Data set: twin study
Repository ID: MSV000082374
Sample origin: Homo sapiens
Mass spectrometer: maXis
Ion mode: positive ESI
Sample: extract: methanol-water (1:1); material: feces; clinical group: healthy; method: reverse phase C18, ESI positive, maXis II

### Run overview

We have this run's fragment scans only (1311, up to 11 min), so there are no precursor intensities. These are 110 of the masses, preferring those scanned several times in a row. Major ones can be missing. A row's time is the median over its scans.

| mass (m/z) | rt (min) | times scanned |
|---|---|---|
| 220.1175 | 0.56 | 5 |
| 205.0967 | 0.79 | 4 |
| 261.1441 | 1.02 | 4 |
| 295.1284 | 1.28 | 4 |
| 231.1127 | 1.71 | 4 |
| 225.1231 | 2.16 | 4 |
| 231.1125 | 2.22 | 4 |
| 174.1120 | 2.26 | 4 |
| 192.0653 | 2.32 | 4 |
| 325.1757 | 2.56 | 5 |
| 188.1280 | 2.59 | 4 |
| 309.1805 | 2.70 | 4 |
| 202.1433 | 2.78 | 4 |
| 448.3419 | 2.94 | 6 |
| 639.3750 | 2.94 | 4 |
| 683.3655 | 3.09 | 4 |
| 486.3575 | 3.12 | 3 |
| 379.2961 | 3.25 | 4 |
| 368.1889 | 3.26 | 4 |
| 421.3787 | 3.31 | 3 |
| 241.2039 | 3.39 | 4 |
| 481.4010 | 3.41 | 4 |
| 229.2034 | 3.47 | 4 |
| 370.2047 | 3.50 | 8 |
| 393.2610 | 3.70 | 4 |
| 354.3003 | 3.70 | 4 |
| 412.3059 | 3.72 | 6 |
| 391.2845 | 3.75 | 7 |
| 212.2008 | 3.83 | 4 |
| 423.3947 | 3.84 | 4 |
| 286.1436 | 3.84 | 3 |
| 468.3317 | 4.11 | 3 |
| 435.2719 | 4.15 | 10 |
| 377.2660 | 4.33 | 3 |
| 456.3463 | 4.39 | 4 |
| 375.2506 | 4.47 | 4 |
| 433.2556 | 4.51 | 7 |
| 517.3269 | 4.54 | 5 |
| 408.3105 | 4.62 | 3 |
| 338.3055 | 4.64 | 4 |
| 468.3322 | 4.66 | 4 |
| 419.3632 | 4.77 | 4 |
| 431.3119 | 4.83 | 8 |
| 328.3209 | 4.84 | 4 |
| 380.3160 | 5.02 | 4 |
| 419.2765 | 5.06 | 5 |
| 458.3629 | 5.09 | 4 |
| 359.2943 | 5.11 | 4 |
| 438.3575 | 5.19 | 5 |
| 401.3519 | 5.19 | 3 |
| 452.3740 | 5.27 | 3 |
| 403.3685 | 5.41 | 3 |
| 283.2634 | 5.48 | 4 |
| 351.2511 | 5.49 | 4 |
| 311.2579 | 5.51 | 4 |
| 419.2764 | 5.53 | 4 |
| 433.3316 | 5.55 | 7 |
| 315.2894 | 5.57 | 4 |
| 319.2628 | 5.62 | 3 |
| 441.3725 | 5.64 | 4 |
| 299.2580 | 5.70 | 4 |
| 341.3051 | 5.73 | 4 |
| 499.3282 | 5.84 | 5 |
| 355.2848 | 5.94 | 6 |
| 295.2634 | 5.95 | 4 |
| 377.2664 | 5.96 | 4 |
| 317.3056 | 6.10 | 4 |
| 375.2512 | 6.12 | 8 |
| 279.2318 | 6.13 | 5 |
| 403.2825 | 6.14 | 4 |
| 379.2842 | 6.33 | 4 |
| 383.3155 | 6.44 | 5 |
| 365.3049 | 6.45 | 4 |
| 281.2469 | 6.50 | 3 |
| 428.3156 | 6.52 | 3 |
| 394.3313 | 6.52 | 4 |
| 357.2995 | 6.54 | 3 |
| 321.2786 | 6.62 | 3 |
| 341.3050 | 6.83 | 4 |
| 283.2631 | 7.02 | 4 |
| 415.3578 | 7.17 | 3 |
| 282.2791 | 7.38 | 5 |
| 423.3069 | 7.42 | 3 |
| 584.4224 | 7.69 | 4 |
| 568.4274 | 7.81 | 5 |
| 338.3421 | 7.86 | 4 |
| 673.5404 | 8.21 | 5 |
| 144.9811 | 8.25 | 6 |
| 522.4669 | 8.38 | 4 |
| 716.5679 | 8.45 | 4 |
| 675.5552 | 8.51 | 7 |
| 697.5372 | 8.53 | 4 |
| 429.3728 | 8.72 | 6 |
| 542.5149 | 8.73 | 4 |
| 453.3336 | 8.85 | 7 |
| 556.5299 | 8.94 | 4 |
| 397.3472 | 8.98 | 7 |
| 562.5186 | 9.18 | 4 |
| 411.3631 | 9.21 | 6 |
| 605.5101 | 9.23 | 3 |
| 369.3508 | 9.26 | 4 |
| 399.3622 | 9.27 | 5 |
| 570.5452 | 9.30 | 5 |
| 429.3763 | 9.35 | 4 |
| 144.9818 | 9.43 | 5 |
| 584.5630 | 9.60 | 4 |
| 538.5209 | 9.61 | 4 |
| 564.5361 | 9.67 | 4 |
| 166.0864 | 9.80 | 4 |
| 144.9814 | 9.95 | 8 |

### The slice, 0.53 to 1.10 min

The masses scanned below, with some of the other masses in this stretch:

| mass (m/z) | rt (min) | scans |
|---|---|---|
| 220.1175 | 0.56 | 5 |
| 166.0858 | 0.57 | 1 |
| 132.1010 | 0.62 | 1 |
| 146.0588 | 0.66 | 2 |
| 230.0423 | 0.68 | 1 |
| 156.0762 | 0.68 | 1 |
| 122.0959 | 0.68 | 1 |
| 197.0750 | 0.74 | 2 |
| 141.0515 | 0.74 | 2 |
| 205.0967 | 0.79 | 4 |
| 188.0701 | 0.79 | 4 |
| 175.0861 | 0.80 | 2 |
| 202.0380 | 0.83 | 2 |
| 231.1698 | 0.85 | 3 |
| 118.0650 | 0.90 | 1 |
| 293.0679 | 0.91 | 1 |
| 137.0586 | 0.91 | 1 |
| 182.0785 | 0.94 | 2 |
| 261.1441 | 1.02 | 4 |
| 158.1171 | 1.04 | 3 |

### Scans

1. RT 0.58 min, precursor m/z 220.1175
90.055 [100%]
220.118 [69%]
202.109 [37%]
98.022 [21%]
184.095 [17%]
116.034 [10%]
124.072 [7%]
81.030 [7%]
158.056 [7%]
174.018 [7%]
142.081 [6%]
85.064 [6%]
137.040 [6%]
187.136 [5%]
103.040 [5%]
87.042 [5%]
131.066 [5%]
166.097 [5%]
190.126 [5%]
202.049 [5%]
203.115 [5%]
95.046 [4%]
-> [M+H]+ of C9H17NO5, probably pantothenic acid, CC(C)(CO)C(O)C(=O)NCCC(=O)O. This scan alone may not settle the call. Estimated probability 0.81.
Peak formulas, by exact mass:
- 85.064 C5H9O+
- 90.055 C3H8NO2+
- 98.022 C4H4NO2+
- 116.034 C4H6NO3+ (*C(=O)NCCC(=O)O)
- 184.095 C9H14NO3+
- 220.118 C9H18NO5+ precursor
Candidates for C9H17NO5 [M+H]+, with the chance of each:
- pantothenic acid, CC(C)(CO)C(O)C(=O)NCCC(=O)O 81%
- other 19%

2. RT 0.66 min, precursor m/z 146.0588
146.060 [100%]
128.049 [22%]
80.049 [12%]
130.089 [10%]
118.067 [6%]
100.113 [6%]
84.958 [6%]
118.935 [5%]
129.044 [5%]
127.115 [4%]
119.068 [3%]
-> Composition C9H8NO+; not identified further. This scan alone may not settle the call.

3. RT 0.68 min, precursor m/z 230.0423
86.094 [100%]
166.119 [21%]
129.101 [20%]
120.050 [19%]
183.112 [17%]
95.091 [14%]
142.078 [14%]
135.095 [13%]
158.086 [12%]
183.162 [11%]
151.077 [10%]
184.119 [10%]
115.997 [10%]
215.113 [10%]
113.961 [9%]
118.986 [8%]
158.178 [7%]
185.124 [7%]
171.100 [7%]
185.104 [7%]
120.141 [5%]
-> Composition C10H9NNaO4+; not identified further. Another ion of the same compound would help confirm this. Some main peaks are unassigned, so the spectrum may be mixed.

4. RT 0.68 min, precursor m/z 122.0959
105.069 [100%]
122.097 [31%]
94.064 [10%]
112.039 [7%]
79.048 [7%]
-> Best ion formula, uncertain: C8H12N+. Estimated probability 0.85.
Peak formulas, by exact mass:
- 94.064 C6H8N+
- 105.069 C8H9+
- 122.097 C8H12N+ precursor

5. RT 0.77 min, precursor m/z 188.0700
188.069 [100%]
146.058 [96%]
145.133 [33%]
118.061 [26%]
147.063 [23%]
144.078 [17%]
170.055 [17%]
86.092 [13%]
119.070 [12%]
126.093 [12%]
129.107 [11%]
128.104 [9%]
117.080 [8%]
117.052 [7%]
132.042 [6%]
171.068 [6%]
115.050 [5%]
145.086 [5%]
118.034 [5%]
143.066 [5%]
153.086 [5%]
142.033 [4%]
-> Composition C11H10NO2+; not identified further.

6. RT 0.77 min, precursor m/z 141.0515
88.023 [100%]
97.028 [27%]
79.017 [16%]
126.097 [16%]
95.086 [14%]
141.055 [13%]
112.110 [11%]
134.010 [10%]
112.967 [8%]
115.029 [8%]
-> Formula: undetermined. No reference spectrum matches.

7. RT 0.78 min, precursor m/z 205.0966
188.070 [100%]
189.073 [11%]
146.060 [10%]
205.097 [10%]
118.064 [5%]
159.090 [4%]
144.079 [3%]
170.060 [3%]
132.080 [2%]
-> Neutral formula C11H12N2O2 ([M+H]+); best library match Tryptophan, SMILES NC(Cc1c[nH]c2ccccc12)C(=O)O. Alternative with the same formula: O=C(O)CNCc1c[nH]c2ccccc12.
Peak formulas, by exact mass:
- 118.064 C8H8N+
- 132.080 C9H10N+
- 144.079 C10H10N+
- 146.060 C9H8NO+
- 159.090 C10H11N2+
- 170.060 C11H8NO+
- 188.070 C11H10NO2+
- 205.097 C11H13N2O2+ precursor

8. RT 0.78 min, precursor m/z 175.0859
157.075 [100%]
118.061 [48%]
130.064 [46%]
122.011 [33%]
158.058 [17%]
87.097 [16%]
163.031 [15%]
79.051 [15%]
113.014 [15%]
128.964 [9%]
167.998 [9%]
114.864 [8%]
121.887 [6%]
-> Composition C10H11N2O+; not identified further. This scan alone may not settle the call.

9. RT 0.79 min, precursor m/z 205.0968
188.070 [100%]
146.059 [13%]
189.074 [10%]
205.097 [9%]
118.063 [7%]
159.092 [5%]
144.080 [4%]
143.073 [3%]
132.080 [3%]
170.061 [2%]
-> C11H12N2O2, seen as [M+H]+. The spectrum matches Tryptophan, NC(Cc1c[nH]c2ccccc12)C(=O)O (MSI level 2). Ambiguous: O=C(O)CNCc1c[nH]c2ccccc12 fits too.
Peak formulas, by exact mass:
- 132.080 C9H10N+
- 144.080 C10H10N+
- 146.059 C9H8NO+
- 159.092 C10H11N2+
- 170.061 C11H8NO+
- 188.070 C11H10NO2+
- 205.097 C11H13N2O2+ precursor

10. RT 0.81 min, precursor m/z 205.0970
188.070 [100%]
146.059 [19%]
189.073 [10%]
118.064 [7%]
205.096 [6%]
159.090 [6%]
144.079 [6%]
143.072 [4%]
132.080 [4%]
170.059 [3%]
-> C11H12N2O2, seen as [M+H]+. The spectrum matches Tryptophan, NC(Cc1c[nH]c2ccccc12)C(=O)O (MSI level 2). Ambiguous: O=C(O)CNCc1c[nH]c2ccccc12 fits too.
Peak formulas, by exact mass:
- 118.064 C8H8N+
- 132.080 C9H10N+
- 144.079 C10H10N+
- 146.059 C9H8NO+
- 159.090 C10H11N2+
- 170.059 C11H8NO+
- 188.070 C11H10NO2+
- 205.096 C11H13N2O2+ precursor

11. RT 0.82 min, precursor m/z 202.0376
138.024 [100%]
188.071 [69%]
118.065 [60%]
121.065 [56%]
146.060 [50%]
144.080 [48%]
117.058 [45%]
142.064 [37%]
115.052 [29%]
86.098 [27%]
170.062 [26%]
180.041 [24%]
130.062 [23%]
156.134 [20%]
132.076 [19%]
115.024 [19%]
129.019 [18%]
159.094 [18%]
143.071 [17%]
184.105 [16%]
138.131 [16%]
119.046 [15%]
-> Formula: undetermined. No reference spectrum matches.

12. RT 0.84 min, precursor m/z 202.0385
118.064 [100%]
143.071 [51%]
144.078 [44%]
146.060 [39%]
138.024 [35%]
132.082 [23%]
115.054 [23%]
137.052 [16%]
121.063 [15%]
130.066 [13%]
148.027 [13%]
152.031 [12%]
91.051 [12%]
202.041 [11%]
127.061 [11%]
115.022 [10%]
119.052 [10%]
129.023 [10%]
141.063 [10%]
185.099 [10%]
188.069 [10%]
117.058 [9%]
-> Formula: undetermined. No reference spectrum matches.

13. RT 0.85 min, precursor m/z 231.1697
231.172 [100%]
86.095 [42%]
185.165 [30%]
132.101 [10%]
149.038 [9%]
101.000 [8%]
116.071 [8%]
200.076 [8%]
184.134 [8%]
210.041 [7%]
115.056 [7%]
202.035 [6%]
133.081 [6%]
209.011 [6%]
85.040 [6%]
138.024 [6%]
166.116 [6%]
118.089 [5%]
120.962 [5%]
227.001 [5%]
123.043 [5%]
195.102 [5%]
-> Losses from the precursor: CH2O2 to 185.165. Fragments with one fitting formula: 116.071 C5H10NO2+, 85.040 C3H5N2O+. Formula: undetermined. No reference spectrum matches.

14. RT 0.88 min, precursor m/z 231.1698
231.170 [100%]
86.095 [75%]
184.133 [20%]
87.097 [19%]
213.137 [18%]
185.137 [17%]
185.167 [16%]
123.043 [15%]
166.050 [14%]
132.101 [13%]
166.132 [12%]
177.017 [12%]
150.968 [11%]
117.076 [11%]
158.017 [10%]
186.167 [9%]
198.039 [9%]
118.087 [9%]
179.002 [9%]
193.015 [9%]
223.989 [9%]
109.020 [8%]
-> Likely formula C11H22N2O3 ([M+H]+, ion C11H23N2O3+).

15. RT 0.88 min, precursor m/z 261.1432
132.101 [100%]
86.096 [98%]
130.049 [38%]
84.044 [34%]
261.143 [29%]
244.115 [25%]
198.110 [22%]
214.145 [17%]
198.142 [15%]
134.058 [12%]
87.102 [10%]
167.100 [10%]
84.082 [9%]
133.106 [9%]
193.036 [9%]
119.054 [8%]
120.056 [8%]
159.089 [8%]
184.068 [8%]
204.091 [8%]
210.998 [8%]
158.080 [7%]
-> Likely formula C11H20N2O5 ([M+H]+, ion C11H21N2O5+). This scan alone may not settle the call. Estimated probability 0.87.
Peak formulas, by exact mass:
- 84.044 C4H6NO+
- 86.096 C5H12N+
- 130.049 C5H8NO3+
- 132.101 C6H14NO2+
- 158.080 C7H12NO3+
- 261.143 C11H21N2O5+ precursor
Candidates for C11H20N2O5 [M+H]+, with the chance of each:
- gamma-Glu-Ile, CCC(C)C(NC(=O)CCC(N)C(=O)O)C(=O)O 29%
- gamma-Glutamylleucine, CC(C)CC(NC(=O)CCC(N)C(=O)O)C(=O)O 26%
- 2-[[(4S)-4-amino-4-carboxybutanoyl]amino]hexanoic acid, CCCCC(NC(=O)CCC(N)C(=O)O)C(=O)O 6%
- other 39%

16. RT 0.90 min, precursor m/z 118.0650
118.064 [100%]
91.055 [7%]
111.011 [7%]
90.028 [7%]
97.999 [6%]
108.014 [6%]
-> Composition C8H8N+; not identified further.

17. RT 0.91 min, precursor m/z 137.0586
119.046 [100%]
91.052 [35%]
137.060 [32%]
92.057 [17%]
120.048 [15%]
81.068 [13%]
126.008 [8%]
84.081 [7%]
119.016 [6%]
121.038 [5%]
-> Best ion formula, uncertain: C8H9O2+. The call may need more than this one scan.

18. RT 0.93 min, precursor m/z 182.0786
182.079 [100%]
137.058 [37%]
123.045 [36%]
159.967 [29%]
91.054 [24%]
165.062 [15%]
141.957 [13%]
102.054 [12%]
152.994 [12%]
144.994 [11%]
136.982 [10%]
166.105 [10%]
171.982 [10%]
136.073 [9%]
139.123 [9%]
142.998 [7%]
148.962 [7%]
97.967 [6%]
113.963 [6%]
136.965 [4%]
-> Losses from the precursor: CH2O2 to 136.073. Fragments with one fitting formula: 102.054 C4H8NO2+. Formula: undetermined. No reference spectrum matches.

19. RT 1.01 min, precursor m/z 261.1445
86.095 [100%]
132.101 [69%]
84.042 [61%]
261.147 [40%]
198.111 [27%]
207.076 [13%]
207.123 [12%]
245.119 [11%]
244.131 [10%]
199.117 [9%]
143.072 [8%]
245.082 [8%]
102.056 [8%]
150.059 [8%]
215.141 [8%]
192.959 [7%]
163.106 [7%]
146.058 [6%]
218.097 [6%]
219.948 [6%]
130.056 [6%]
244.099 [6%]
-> [M+H]+ of C11H20N2O5; a weak lead is gamma-Glutamylleucine, CC(C)CC(NC(=O)CCC(N)C(=O)O)C(=O)O or something close to it. Estimated probability 0.54. Likely class: Carboxylic acids and derivatives. This scan alone may not settle the call.
Peak formulas, by exact mass:
- 86.095 C5H12N+
- 132.101 C6H14NO2+
- 163.106 C6H15N2O3+
- 198.111 C10H16NO3+
- 207.123 C9H19O5+
Candidates for C11H20N2O5 [M+H]+, with the chance of each:
- gamma-Glutamylleucine, CC(C)CC(NC(=O)CCC(N)C(=O)O)C(=O)O 40%
- gamma-Glu-Ile, CCC(C)C(NC(=O)CCC(N)C(=O)O)C(=O)O 25%
- 2-[[(4S)-4-amino-4-carboxybutanoyl]amino]hexanoic acid, CCCCC(NC(=O)CCC(N)C(=O)O)C(=O)O 4%
- other 31%

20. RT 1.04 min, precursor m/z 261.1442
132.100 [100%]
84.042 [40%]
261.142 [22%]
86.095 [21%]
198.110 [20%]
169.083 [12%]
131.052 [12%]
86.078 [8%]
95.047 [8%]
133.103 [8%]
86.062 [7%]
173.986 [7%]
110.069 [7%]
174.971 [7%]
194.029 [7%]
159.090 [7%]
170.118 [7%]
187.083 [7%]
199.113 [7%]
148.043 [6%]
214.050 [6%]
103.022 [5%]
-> Composition C11H21N2O5+; not identified further.

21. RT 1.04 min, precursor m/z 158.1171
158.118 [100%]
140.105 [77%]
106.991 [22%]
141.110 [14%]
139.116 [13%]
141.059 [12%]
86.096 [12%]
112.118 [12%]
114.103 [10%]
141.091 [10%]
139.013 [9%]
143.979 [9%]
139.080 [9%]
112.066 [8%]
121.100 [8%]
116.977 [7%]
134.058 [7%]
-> Composition C8H16NO2+; not identified further.

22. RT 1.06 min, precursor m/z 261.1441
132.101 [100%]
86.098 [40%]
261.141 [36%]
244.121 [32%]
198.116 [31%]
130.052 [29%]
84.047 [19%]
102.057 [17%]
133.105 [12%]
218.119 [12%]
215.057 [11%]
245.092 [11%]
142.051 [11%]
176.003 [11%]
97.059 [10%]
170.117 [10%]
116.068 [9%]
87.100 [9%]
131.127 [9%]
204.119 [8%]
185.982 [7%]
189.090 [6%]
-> Composition C11H21N2O5+; not identified further. This scan alone may not settle the call.

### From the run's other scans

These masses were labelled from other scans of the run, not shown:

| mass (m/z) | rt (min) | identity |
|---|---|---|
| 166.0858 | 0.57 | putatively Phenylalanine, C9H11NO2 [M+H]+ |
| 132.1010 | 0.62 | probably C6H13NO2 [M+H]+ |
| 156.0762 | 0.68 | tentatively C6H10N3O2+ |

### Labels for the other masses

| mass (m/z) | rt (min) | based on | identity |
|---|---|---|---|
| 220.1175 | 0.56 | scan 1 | likely pantothenic acid, C9H17NO5 [M+H]+ |
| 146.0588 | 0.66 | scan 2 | probably C9H8NO+ |
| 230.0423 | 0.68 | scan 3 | probably C10H9NNaO4+ (the spectrum may be mixed) |
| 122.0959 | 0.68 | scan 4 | tentatively C8H12N+ |
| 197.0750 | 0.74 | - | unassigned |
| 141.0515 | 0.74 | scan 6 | unassigned |
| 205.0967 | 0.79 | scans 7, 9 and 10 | putatively Tryptophan or an isomer, C11H12N2O2 [M+H]+ |
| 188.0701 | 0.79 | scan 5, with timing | probably [M+H-NH3]+ of the molecule that gives 205.0967 (putatively Tryptophan or an isomer) |
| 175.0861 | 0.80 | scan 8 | probably C10H11N2O+ |
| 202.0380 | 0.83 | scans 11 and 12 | unassigned |
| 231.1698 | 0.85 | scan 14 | probably C11H22N2O3 [M+H]+ |
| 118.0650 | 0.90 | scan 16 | probably C8H8N+ |
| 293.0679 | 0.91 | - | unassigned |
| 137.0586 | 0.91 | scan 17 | tentatively C8H9O2+ |
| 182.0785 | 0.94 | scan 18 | unassigned |
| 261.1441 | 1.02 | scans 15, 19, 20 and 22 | tentatively gamma-Glutamylleucine or an isomer, C11H20N2O5 [M+H]+ |
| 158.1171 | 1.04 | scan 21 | probably C8H16NO2+ |

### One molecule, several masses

- At 0.79 min, 2 masses probably come from one molecule, putatively Tryptophan or an isomer (C11H12N2O2): 205.0967 [M+H]+ and 188.0701 [M+H-NH3]+.